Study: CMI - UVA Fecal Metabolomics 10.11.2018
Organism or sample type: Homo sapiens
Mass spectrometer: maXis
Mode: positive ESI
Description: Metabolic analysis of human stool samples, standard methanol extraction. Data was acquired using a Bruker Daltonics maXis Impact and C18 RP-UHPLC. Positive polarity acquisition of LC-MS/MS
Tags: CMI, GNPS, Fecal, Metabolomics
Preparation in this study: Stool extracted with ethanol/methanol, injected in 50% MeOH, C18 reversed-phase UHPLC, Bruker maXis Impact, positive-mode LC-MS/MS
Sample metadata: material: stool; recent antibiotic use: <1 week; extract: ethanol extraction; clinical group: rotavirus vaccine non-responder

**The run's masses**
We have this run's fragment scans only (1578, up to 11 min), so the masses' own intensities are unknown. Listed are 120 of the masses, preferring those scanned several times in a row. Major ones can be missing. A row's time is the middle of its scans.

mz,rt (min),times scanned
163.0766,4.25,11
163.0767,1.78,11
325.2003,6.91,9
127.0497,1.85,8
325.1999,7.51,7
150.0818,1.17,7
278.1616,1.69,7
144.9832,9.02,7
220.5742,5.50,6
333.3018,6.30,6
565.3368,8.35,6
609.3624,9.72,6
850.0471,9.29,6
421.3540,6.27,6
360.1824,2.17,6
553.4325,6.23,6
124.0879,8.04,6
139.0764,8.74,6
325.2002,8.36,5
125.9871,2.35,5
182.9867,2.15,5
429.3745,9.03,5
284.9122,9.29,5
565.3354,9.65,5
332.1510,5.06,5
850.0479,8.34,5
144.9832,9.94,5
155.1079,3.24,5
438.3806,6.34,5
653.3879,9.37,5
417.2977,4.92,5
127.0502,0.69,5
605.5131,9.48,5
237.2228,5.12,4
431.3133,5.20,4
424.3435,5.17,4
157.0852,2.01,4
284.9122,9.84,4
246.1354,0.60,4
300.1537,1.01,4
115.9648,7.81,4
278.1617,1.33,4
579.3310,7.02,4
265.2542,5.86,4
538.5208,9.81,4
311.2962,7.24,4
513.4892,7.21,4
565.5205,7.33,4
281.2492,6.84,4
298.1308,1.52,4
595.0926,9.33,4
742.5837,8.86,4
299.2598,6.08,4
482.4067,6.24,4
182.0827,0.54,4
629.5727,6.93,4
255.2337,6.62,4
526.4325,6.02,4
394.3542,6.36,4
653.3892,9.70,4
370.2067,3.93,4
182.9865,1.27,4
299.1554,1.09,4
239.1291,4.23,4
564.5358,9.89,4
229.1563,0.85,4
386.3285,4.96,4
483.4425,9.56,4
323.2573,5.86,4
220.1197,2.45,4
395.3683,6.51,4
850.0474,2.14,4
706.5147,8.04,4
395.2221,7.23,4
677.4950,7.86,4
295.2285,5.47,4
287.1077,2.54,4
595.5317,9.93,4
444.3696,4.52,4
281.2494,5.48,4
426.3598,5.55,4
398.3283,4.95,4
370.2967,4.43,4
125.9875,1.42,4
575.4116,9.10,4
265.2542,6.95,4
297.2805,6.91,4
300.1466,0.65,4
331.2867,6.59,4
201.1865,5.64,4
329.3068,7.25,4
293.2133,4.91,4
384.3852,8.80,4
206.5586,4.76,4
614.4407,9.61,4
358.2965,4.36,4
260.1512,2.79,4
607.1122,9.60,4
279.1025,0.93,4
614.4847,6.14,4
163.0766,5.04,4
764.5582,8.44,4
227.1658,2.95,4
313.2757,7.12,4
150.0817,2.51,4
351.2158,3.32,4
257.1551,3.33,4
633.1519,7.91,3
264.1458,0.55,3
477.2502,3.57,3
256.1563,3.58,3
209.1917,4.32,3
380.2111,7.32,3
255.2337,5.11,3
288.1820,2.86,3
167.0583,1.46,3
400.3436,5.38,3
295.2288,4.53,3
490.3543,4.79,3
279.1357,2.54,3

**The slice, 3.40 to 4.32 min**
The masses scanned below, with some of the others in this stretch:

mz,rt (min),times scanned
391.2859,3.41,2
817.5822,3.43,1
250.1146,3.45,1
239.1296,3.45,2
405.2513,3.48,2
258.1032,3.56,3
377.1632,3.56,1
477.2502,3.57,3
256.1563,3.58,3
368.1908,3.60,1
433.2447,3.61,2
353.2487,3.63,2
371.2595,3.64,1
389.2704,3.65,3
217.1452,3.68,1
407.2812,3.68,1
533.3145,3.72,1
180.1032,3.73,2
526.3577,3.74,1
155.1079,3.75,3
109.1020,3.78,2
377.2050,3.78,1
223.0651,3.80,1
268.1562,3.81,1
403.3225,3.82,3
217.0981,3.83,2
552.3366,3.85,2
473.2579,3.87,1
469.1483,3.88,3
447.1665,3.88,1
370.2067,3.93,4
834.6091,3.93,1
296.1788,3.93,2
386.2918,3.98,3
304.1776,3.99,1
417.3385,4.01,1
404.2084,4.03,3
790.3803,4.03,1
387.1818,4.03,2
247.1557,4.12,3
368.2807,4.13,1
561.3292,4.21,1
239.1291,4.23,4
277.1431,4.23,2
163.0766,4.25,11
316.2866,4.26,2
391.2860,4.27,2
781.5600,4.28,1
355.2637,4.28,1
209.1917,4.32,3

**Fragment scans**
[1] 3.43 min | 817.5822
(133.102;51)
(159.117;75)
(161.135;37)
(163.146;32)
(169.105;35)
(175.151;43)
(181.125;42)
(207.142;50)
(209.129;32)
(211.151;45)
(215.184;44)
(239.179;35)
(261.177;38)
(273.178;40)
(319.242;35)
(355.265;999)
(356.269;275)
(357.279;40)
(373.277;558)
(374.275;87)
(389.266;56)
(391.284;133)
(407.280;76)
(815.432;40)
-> Tentative composition C48H81O10+. Confidence 0.72.
Peaks: 407.280 C24H39O5+ | 391.284 C24H39O4+ | 373.277 C24H37O3+ | 355.265 C24H35O2+ | 211.151 C16H19+ | 159.117 C12H15+ | 133.102 C10H13+

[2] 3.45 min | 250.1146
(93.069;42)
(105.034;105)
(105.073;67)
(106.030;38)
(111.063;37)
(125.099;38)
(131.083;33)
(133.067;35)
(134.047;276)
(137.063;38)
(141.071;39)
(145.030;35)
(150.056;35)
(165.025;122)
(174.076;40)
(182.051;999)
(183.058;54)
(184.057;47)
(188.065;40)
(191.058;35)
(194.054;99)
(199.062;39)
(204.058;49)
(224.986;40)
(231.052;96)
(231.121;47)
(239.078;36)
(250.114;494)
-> C11H16N5S+; most likely C11H15N5S as [M+H]+. No structure assigned. Confidence 0.87. Likely class: Imidazopyrimidines. A better scan would help confirm this.
Possible structures for C11H15N5S [M+H]+ (probability): N-(3-methylbut-2-enyl)-2-methylsulfanyl-7H-purin-6-amine, CSc1nc(NCC=C(C)C)c2[nH]cnc2n1: 28% | other: 72%
Peaks: 250.114 C11H16N5S+ precursor | 182.051 C6H8N5S+ | 165.025 C6H5N4S+ | 134.047 C5H4N5+ | 105.073 C5H13S+

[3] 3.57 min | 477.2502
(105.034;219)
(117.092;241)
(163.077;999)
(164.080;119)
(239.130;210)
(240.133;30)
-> The ion is C26H37O8+. Confidence 0.99. Likely class: Benzene and substituted derivatives.
Peaks: 239.130 C13H19O4+ | 163.077 C10H11O2+ | 117.092 C6H13O2+ | 105.034 C7H5O+

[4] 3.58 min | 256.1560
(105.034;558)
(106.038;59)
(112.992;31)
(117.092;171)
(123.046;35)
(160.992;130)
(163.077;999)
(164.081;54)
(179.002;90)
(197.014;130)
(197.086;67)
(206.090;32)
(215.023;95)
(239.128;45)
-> C13H22NO4+; most likely C13H18O4 as [M+NH4]+. No structure assigned. Confidence 1.00. Likely class: Benzene and substituted derivatives.
Possible structures for C13H18O4 [M+NH4]+ (probability): 1-(2-hydroxypropoxy)propan-2-yl benzoate, CC(O)COCC(C)OC(=O)c1ccccc1: 28% | 1-(1-hydroxypropan-2-yloxy)propan-2-yl benzoate, CC(CO)OCC(C)OC(=O)c1ccccc1: 9% | 2-(2-hydroxypropoxy)propyl benzoate, CC(O)COC(C)COC(=O)c1ccccc1: 7% | 2-(1-hydroxypropan-2-yloxy)propyl benzoate, CC(CO)OC(C)COC(=O)c1ccccc1: 3% | other: 53%
Peaks: 163.077 C10H11O2+ | 117.092 C6H13O2+ | 105.034 C7H5O+

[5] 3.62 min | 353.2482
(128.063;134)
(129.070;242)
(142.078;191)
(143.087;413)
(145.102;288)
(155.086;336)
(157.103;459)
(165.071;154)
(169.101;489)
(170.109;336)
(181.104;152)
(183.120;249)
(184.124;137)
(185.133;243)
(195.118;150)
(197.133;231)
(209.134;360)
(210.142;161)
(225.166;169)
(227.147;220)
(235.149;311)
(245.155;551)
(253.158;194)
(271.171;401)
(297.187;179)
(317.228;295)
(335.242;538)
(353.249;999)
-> The ion is C24H33O2+. Possibly formed in the source. Confidence 0.97.
Peaks: 353.249 C24H33O2+ precursor | 317.228 C24H29+ | 297.187 C20H25O2+ | 271.171 C18H23O2+ | 245.155 C16H21O2+ | 235.149 C18H19+ | 225.166 C17H21+ | 210.142 C16H18+• | 209.134 C16H17+ | 197.133 C15H17+ | 195.118 C15H15+ | 185.133 C14H17+ | 169.101 C13H13+ | 165.071 C13H9+ | 157.103 C12H13+ | 155.086 C12H11+ | 145.102 C11H13+ | 143.087 C11H11+ | 142.078 C11H10+• | 129.070 C10H9+ | 128.063 C10H8+•

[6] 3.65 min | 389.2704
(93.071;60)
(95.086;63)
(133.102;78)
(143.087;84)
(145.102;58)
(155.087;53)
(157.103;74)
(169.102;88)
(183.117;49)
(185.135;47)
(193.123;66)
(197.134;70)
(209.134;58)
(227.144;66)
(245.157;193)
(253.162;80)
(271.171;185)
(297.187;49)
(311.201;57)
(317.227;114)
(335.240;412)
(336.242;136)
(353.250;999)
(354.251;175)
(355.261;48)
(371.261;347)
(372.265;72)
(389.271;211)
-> The ion is C24H37O4+. Confidence 1.00. Likely class: Steroids and steroid derivatives.
Peaks: 389.271 C24H37O4+ precursor | 371.261 C24H35O3+ | 353.250 C24H33O2+ | 335.240 C24H31O+ | 317.227 C24H29+ | 311.201 C21H27O2+ | 271.171 C18H23O2+ | 245.157 C16H21O2+ | 227.144 C16H19O+ | 209.134 C16H17+ | 197.134 C15H17+ | 193.123 C12H17O2+ | 183.117 C14H15+ | 169.102 C13H13+ | 157.103 C12H13+ | 155.087 C12H11+ | 145.102 C11H13+ | 143.087 C11H11+ | 133.102 C10H13+ | 95.086 C7H11+ | 93.071 C7H9+

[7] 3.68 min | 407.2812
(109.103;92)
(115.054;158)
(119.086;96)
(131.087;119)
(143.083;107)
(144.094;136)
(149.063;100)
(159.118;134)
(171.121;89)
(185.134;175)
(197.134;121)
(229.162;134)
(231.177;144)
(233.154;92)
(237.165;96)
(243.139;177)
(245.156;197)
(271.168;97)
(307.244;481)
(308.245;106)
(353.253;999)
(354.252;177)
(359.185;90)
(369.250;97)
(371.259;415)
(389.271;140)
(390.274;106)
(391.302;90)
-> [M+H]+ of C24H38O5; best candidate, uncertain: 3-alpha-7-beta-12-keto, CC(CCC(=O)O)C1CCC2C3C(O)CC4CC(O)CCC4(C)C3CC(=O)C12C. Confidence 0.54. Likely class: Steroids and steroid derivatives.
Possible structures for C24H38O5 [M+H]+ (probability): 3-alpha-7-beta-12-keto, CC(CCC(=O)O)C1CCC2C3C(O)CC4CC(O)CCC4(C)C3CC(=O)C12C: 54% | 3alpha,12beta-Dihydroxy-11-oxo-5beta-cholan-24-oic Acid, CC(CCC(=O)O)C1CCC2C3CCC4CC(O)CCC4(C)C3C(=O)C(O)C12C: 5% | CC(CCC(=O)O)C1CC(=O)C2C3CCC4CC(O)CCC4(C)C3CC(O)C12C: 4% | other: 37%
Peaks: 389.271 C24H37O4+ | 371.259 C24H35O3+ | 307.244 C23H31+ | 245.156 C16H21O2+ | 233.154 C15H21O2+ | 231.177 C16H23O+ | 197.134 C15H17+ | 185.134 C14H17+ | 159.118 C12H15+ | 144.094 C11H12+• | 131.087 C10H11+ | 119.086 C9H11+ | 115.054 C9H7+ | 109.103 C8H13+

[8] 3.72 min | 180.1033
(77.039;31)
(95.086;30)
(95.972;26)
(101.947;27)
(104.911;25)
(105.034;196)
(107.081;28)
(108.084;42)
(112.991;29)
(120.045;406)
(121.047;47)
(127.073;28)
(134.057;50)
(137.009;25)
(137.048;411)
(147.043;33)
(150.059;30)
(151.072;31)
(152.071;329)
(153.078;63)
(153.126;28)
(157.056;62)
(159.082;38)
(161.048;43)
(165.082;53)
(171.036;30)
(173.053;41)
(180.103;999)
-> C10H14NO2+; most likely C10H13NO2 as [M+H]+. No structure assigned. Confidence 0.95.
Peaks: 180.103 C10H14NO2+ precursor | 152.071 C8H10NO2+ | 137.048 C7H7NO2+• | 120.045 C7H6NO+ | 105.034 C7H5O+ | 95.086 C7H11+ | 77.039 C6H5+

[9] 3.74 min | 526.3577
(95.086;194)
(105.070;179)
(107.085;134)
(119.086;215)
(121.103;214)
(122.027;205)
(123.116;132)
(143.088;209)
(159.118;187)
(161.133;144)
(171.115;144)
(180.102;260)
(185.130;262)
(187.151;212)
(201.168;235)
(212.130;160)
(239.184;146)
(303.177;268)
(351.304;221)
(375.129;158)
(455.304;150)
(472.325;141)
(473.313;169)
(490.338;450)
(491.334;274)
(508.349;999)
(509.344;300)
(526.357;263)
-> [M+H]+ of C29H51NO5S; a weak lead is CSCCC(NCCCC(C)C1CCC2C3C(O)CC4CC(O)CCC4(C)C3CC(O)C12C)C(=O)O or something close to it. Confidence 0.58.
Possible structures for C29H51NO5S [M+H]+ (probability): CSCCC(NCCCC(C)C1CCC2C3C(O)CC4CC(O)CCC4(C)C3CC(O)C12C)C(=O)O: 20% | other: 80%
Peaks: 526.357 C29H52NO5S+ precursor | 508.349 C29H50NO4S+ | 490.338 C29H48NO3S+ | 473.313 C29H45O3S+ | 472.325 C29H46NO2S+ | 239.184 C15H27S+ | 212.130 C11H18NO3+ | 201.168 C12H25S+ | 187.151 C14H19+ | 180.102 C10H14NO2+ | 161.133 C12H17+ | 159.118 C12H15+ | 122.027 C3H8NO2S+ | 121.103 C9H13+ | 119.086 C9H11+ | 107.085 C8H11+ | 105.070 C8H9+ | 95.086 C7H11+

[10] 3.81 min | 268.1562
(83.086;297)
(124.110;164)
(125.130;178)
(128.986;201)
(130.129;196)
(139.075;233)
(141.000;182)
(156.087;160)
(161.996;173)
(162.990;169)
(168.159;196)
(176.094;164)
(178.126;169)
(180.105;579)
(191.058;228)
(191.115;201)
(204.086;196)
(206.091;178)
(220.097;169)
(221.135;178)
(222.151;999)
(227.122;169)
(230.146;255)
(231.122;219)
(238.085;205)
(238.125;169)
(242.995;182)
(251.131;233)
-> C14H22NO4+; most likely C14H21NO4 as [M+H]+. No structure assigned. Much of the strong signal is not assigned to this ion.

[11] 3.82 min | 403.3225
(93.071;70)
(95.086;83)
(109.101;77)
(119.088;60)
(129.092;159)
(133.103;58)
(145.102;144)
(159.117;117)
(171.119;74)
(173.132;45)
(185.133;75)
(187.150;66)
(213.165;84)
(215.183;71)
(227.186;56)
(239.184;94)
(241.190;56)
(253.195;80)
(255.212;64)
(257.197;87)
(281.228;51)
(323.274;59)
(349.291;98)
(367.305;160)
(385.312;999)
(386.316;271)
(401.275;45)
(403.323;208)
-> The ion is C26H43O3+. Confidence 1.00. Likely class: Steroids and steroid derivatives.
Peaks: 403.323 C26H43O3+ precursor | 385.312 C26H41O2+ | 367.305 C26H39O+ | 349.291 C26H37+ | 323.274 C24H35+ | 255.212 C19H27+ | 213.165 C16H21+ | 187.150 C14H19+ | 185.133 C14H17+ | 171.119 C13H15+ | 159.117 C12H15+ | 145.102 C11H13+ | 133.103 C10H13+ | 129.092 C7H13O2+ | 109.101 C8H13+ | 95.086 C7H11+ | 93.071 C7H9+

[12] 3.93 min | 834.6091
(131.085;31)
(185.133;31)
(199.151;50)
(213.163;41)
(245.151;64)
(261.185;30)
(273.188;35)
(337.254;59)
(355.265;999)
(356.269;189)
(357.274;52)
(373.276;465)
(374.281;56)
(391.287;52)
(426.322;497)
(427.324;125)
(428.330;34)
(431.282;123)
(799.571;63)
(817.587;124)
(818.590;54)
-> The ion is C48H84NO10+. Confidence 0.97. Likely class: Steroids and steroid derivatives.
Peaks: 817.587 C48H81O10+ | 431.282 C26H39O5+ | 426.322 C24H44NO5+ | 391.287 C24H39O4+ | 373.276 C24H37O3+ | 355.265 C24H35O2+ | 337.254 C24H33O+

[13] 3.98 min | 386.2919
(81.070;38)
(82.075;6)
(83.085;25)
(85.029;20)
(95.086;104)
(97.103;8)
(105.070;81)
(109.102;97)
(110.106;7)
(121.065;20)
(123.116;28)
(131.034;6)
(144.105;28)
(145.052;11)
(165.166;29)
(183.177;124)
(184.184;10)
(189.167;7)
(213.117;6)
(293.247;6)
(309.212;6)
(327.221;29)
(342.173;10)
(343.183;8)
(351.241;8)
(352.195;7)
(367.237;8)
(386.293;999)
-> The ion is C21H40NO5+. Confidence 1.00.
Peaks: 386.293 C21H40NO5+ precursor | 293.247 C19H33O2+ | 183.177 C12H23O+ | 131.034 C5H7O4+ | 121.065 C8H9O+ | 109.102 C8H13+ | 105.070 C8H9+ | 95.086 C7H11+ | 85.029 C4H5O2+ | 83.085 C6H11+ | 81.070 C6H9+

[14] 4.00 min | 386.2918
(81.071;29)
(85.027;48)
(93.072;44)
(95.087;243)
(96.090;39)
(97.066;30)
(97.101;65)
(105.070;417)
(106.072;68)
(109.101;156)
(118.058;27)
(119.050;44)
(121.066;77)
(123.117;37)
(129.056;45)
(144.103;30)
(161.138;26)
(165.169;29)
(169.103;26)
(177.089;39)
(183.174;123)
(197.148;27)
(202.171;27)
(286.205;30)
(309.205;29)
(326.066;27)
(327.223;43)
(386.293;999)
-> The ion is C21H40NO5+. Confidence 0.95.
Peaks: 386.293 C21H40NO5+ precursor | 286.205 C15H28NO4+ | 183.174 C12H23O+ | 169.103 C13H13+ | 144.103 C7H14NO2+ | 129.056 C6H9O3+ | 123.117 C9H15+ | 121.066 C8H9O+ | 119.050 C8H7O+ | 109.101 C8H13+ | 105.070 C8H9+ | 97.101 C7H13+ | 97.066 C6H9O+ | 95.087 C7H11+ | 93.072 C7H9+ | 81.071 C6H9+

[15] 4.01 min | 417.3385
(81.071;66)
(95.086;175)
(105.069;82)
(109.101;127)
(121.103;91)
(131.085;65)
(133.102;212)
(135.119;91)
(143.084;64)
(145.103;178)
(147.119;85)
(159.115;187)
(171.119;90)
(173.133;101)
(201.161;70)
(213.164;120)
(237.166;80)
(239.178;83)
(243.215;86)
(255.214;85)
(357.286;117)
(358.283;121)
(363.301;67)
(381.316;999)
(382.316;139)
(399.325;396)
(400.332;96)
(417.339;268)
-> The ion is C27H45O3+. Confidence 1.00. Likely class: Steroids and steroid derivatives.
Peaks: 417.339 C27H45O3+ precursor | 381.316 C27H41O+ | 255.214 C19H27+ | 213.164 C16H21+ | 173.133 C13H17+ | 147.119 C11H15+ | 135.119 C10H15+ | 133.102 C10H13+ | 109.101 C8H13+ | 95.086 C7H11+ | 81.071 C6H9+

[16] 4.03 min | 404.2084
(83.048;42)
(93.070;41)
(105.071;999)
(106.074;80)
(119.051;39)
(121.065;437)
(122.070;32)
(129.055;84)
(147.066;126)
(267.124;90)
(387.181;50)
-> C22H30NO6+; most likely C22H26O6 as [M+NH4]+. No structure assigned. Confidence 0.94.
Possible structures for C22H26O6 [M+NH4]+ (probability): Cc1ccc(C2OC3COC(c4ccc(C)cc4)OC3C(C(O)CO)O2)cc1: 47% | Cc1ccc(C2OCC(C(O)C(O)C3COC(c4ccc(C)cc4)O3)O2)cc1: 9% | Cc1ccccc1C1OC2COC(c3ccccc3C)OC2C(C(O)CO)O1: 4% | Cc1ccc(C2OCC(C3OC(c4ccc(C)cc4)OC3C(O)CO)O2)cc1: 3% | other: 37%
Peaks: 387.181 C22H27O6+ | 267.124 C14H19O5+ | 147.066 C6H11O4+ | 129.055 C6H9O3+ | 121.065 C8H9O+ | 105.071 C8H9+ | 93.070 C7H9+

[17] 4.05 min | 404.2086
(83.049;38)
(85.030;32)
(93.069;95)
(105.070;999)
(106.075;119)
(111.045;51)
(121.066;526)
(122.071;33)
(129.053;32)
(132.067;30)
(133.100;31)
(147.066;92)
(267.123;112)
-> C22H30NO6+; most likely C22H26O6 as [M+NH4]+. No structure assigned. Confidence 0.93.
Possible structures for C22H26O6 [M+NH4]+ (probability): Cc1ccc(C2OC3COC(c4ccc(C)cc4)OC3C(C(O)CO)O2)cc1: 47% | Cc1ccc(C2OCC(C(O)C(O)C3COC(c4ccc(C)cc4)O3)O2)cc1: 9% | Cc1ccccc1C1OC2COC(c3ccccc3C)OC2C(C(O)CO)O1: 4% | Cc1ccc(C2OCC(C3OC(c4ccc(C)cc4)OC3C(O)CO)O2)cc1: 3% | other: 37%
Peaks: 267.123 C14H19O5+ | 147.066 C6H11O4+ | 121.066 C8H9O+ | 111.045 C6H7O2+ | 105.070 C8H9+ | 93.069 C7H9+

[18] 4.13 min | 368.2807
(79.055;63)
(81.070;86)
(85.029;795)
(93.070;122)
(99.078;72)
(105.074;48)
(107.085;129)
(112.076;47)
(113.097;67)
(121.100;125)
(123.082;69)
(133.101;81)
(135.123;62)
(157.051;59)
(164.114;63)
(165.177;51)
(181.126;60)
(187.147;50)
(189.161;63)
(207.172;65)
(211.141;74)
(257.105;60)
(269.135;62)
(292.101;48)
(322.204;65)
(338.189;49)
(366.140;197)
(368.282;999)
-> The ion is C21H38NO4+. Confidence 0.99. Likely class: Fatty Acyls.
Peaks: 368.282 C21H38NO4+ precursor | 157.051 C7H9O4+ | 133.101 C10H13+ | 123.082 C8H11O+ | 113.097 C7H13O+ | 112.076 C6H10NO+ | 93.070 C7H9+ | 85.029 C4H5O2+ | 81.070 C6H9+ | 79.055 C6H7+

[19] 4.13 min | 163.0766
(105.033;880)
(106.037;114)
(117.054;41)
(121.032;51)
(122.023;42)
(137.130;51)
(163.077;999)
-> C10H11O2+; most likely C10H10O2 as [M+H]+. No structure assigned. Confidence 0.95.
Possible structures for C10H10O2 [M+H]+ (probability): Allyl benzoate, C=CCOC(=O)c1ccccc1: 16% | Benzoylacetone, CC(=O)CC(=O)c1ccccc1: 12% | [6-(2-methoxyethenyl)cyclohexa-2,4-dien-1-ylidene]methanone, COC=CC1C=CC=CC1=C=O: 11% | other: 61%
Peaks: 163.077 C10H11O2+ precursor | 105.033 C7H5O+

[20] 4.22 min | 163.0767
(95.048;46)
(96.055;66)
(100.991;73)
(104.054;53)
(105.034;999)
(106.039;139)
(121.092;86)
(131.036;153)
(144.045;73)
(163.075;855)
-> C10H11O2+; most likely C10H10O2 as [M+H]+. No structure assigned. Confidence 0.97.
Possible structures for C10H10O2 [M+H]+ (probability): Benzoylacetone, CC(=O)CC(=O)c1ccccc1: 42% | Allyl benzoate, C=CCOC(=O)c1ccccc1: 19% | 1-(7-methoxycyclohepta-1,3,4,6-tetraen-1-yl)ethanone, COC1=CC=C=CC=C1C(C)=O: 6% | other: 33%
Peaks: 163.075 C10H11O2+ precursor | 105.034 C7H5O+

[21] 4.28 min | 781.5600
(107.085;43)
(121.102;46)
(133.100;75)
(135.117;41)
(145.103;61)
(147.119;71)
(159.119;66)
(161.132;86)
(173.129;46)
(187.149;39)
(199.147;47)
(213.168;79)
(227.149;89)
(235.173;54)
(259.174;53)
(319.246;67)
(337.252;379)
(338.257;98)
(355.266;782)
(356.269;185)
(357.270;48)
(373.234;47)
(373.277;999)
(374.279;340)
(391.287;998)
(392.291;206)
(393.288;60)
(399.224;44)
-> The ion is C48H77O8+. A better scan would help confirm this. Confidence 0.94.
Peaks: 393.288 C20H41O7+ | 391.287 C24H39O4+ | 373.277 C24H37O3+ | 355.266 C24H35O2+ | 319.246 C24H31+ | 159.119 C12H15+ | 145.103 C11H13+ | 121.102 C9H13+ | 107.085 C8H11+

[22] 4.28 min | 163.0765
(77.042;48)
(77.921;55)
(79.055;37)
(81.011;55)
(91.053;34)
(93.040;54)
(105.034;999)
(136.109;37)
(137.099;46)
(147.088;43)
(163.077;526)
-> The ion is C10H11O2+. Possibly formed in the source. Confidence 1.00.
Peaks: 163.077 C10H11O2+ precursor | 105.034 C7H5O+

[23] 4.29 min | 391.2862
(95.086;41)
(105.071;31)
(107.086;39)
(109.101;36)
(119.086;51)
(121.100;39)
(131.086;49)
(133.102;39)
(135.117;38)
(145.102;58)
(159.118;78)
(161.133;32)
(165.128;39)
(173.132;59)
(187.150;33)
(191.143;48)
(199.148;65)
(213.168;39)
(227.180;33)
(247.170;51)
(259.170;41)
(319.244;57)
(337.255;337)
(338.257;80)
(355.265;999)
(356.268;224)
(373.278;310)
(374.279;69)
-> The ion is C24H39O4+. Confidence 1.00. Likely class: Steroids and steroid derivatives.
Peaks: 373.278 C24H37O3+ | 355.265 C24H35O2+ | 337.255 C24H33O+ | 319.244 C24H31+ | 259.170 C17H23O2+ | 247.170 C16H23O2+ | 199.148 C15H19+ | 191.143 C13H19O+ | 159.118 C12H15+ | 145.102 C11H13+ | 131.086 C10H11+ | 119.086 C9H11+ | 95.086 C7H11+

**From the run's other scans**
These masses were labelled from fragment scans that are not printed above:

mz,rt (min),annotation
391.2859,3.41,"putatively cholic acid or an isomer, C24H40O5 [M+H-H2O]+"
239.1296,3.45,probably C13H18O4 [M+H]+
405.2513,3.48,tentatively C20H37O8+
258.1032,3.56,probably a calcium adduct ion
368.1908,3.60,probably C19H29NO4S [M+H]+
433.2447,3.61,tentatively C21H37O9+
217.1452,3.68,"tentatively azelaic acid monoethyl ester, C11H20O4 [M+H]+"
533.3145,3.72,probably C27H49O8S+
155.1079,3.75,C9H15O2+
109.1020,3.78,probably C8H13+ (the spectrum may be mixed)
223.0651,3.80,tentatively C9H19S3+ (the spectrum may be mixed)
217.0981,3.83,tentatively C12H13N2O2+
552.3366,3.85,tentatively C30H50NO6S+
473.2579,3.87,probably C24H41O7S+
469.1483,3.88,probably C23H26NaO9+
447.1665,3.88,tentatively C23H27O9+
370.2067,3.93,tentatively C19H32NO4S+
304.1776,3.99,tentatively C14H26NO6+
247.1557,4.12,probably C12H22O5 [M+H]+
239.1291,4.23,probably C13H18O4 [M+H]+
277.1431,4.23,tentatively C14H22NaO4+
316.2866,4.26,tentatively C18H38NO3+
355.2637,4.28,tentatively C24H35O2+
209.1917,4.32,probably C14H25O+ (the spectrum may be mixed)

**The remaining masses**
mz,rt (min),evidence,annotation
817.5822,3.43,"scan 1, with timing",probably [2M+H]+ of the molecule that gives 391.2859 (putatively cholic acid or an isomer)
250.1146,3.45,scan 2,probably C11H15N5S [M+H]+
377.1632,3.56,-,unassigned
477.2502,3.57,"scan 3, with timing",probably [2M+H]+ of the molecule that gives 256.1563 (C13H18O4)
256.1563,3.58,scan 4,probably C13H18O4 [M+NH4]+
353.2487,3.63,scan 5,C24H33O2+
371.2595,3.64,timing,probably [M+H-2H2O]+ of the molecule that gives 407.2812 (tentatively 3-alpha-7-beta-12-keto)
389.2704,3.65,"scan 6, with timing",probably [M+H-H2O]+ of the molecule that gives 407.2812 (tentatively 3-alpha-7-beta-12-keto)
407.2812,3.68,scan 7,"tentatively 3-alpha-7-beta-12-keto, C24H38O5 [M+H]+"
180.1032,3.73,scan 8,probably C10H13NO2 [M+H]+
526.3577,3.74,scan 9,"tentatively CSCCC(NCCCC(C)C1CCC2C3C(O)CC4CC(O)CCC4(C)C3CC(O)C12C)C(=O)O or an isomer, C29H51NO5S [M+H]+"
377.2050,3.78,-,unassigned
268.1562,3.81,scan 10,probably C14H21NO4 [M+H]+ (the spectrum may be mixed)
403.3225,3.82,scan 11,C26H43O3+
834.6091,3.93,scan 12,C48H84NO10+
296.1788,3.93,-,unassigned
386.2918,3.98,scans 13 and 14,C21H40NO5+
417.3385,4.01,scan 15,C27H45O3+
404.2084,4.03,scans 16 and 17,probably C22H26O6 [M+NH4]+
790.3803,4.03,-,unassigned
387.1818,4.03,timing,probably [M+H]+ of the molecule that gives 404.2084 (C22H26O6)
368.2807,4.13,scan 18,C21H38NO4+
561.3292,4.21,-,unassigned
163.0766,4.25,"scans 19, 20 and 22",probably C10H10O2 [M+H]+
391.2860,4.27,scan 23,C24H39O4+
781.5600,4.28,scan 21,probably C48H77O8+

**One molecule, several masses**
- At 3.41 min, 2 masses probably come from one molecule, putatively cholic acid or an isomer (C24H40O5): 391.2859 [M+H-H2O]+ and 817.5822 [2M+H]+.
- At 3.58 min, 2 masses probably come from one molecule, C13H18O4: 256.1563 [M+NH4]+ and 477.2502 [2M+H]+.
- At 3.68 min, 3 masses probably come from one molecule, tentatively 3-alpha-7-beta-12-keto (C24H38O5): 407.2812 [M+H]+, 389.2704 [M+H-H2O]+ and 371.2595 [M+H-2H2O]+.
- At 4.03 min, 2 masses probably come from one molecule, C22H26O6: 404.2084 [M+NH4]+ and 387.1818 [M+H]+.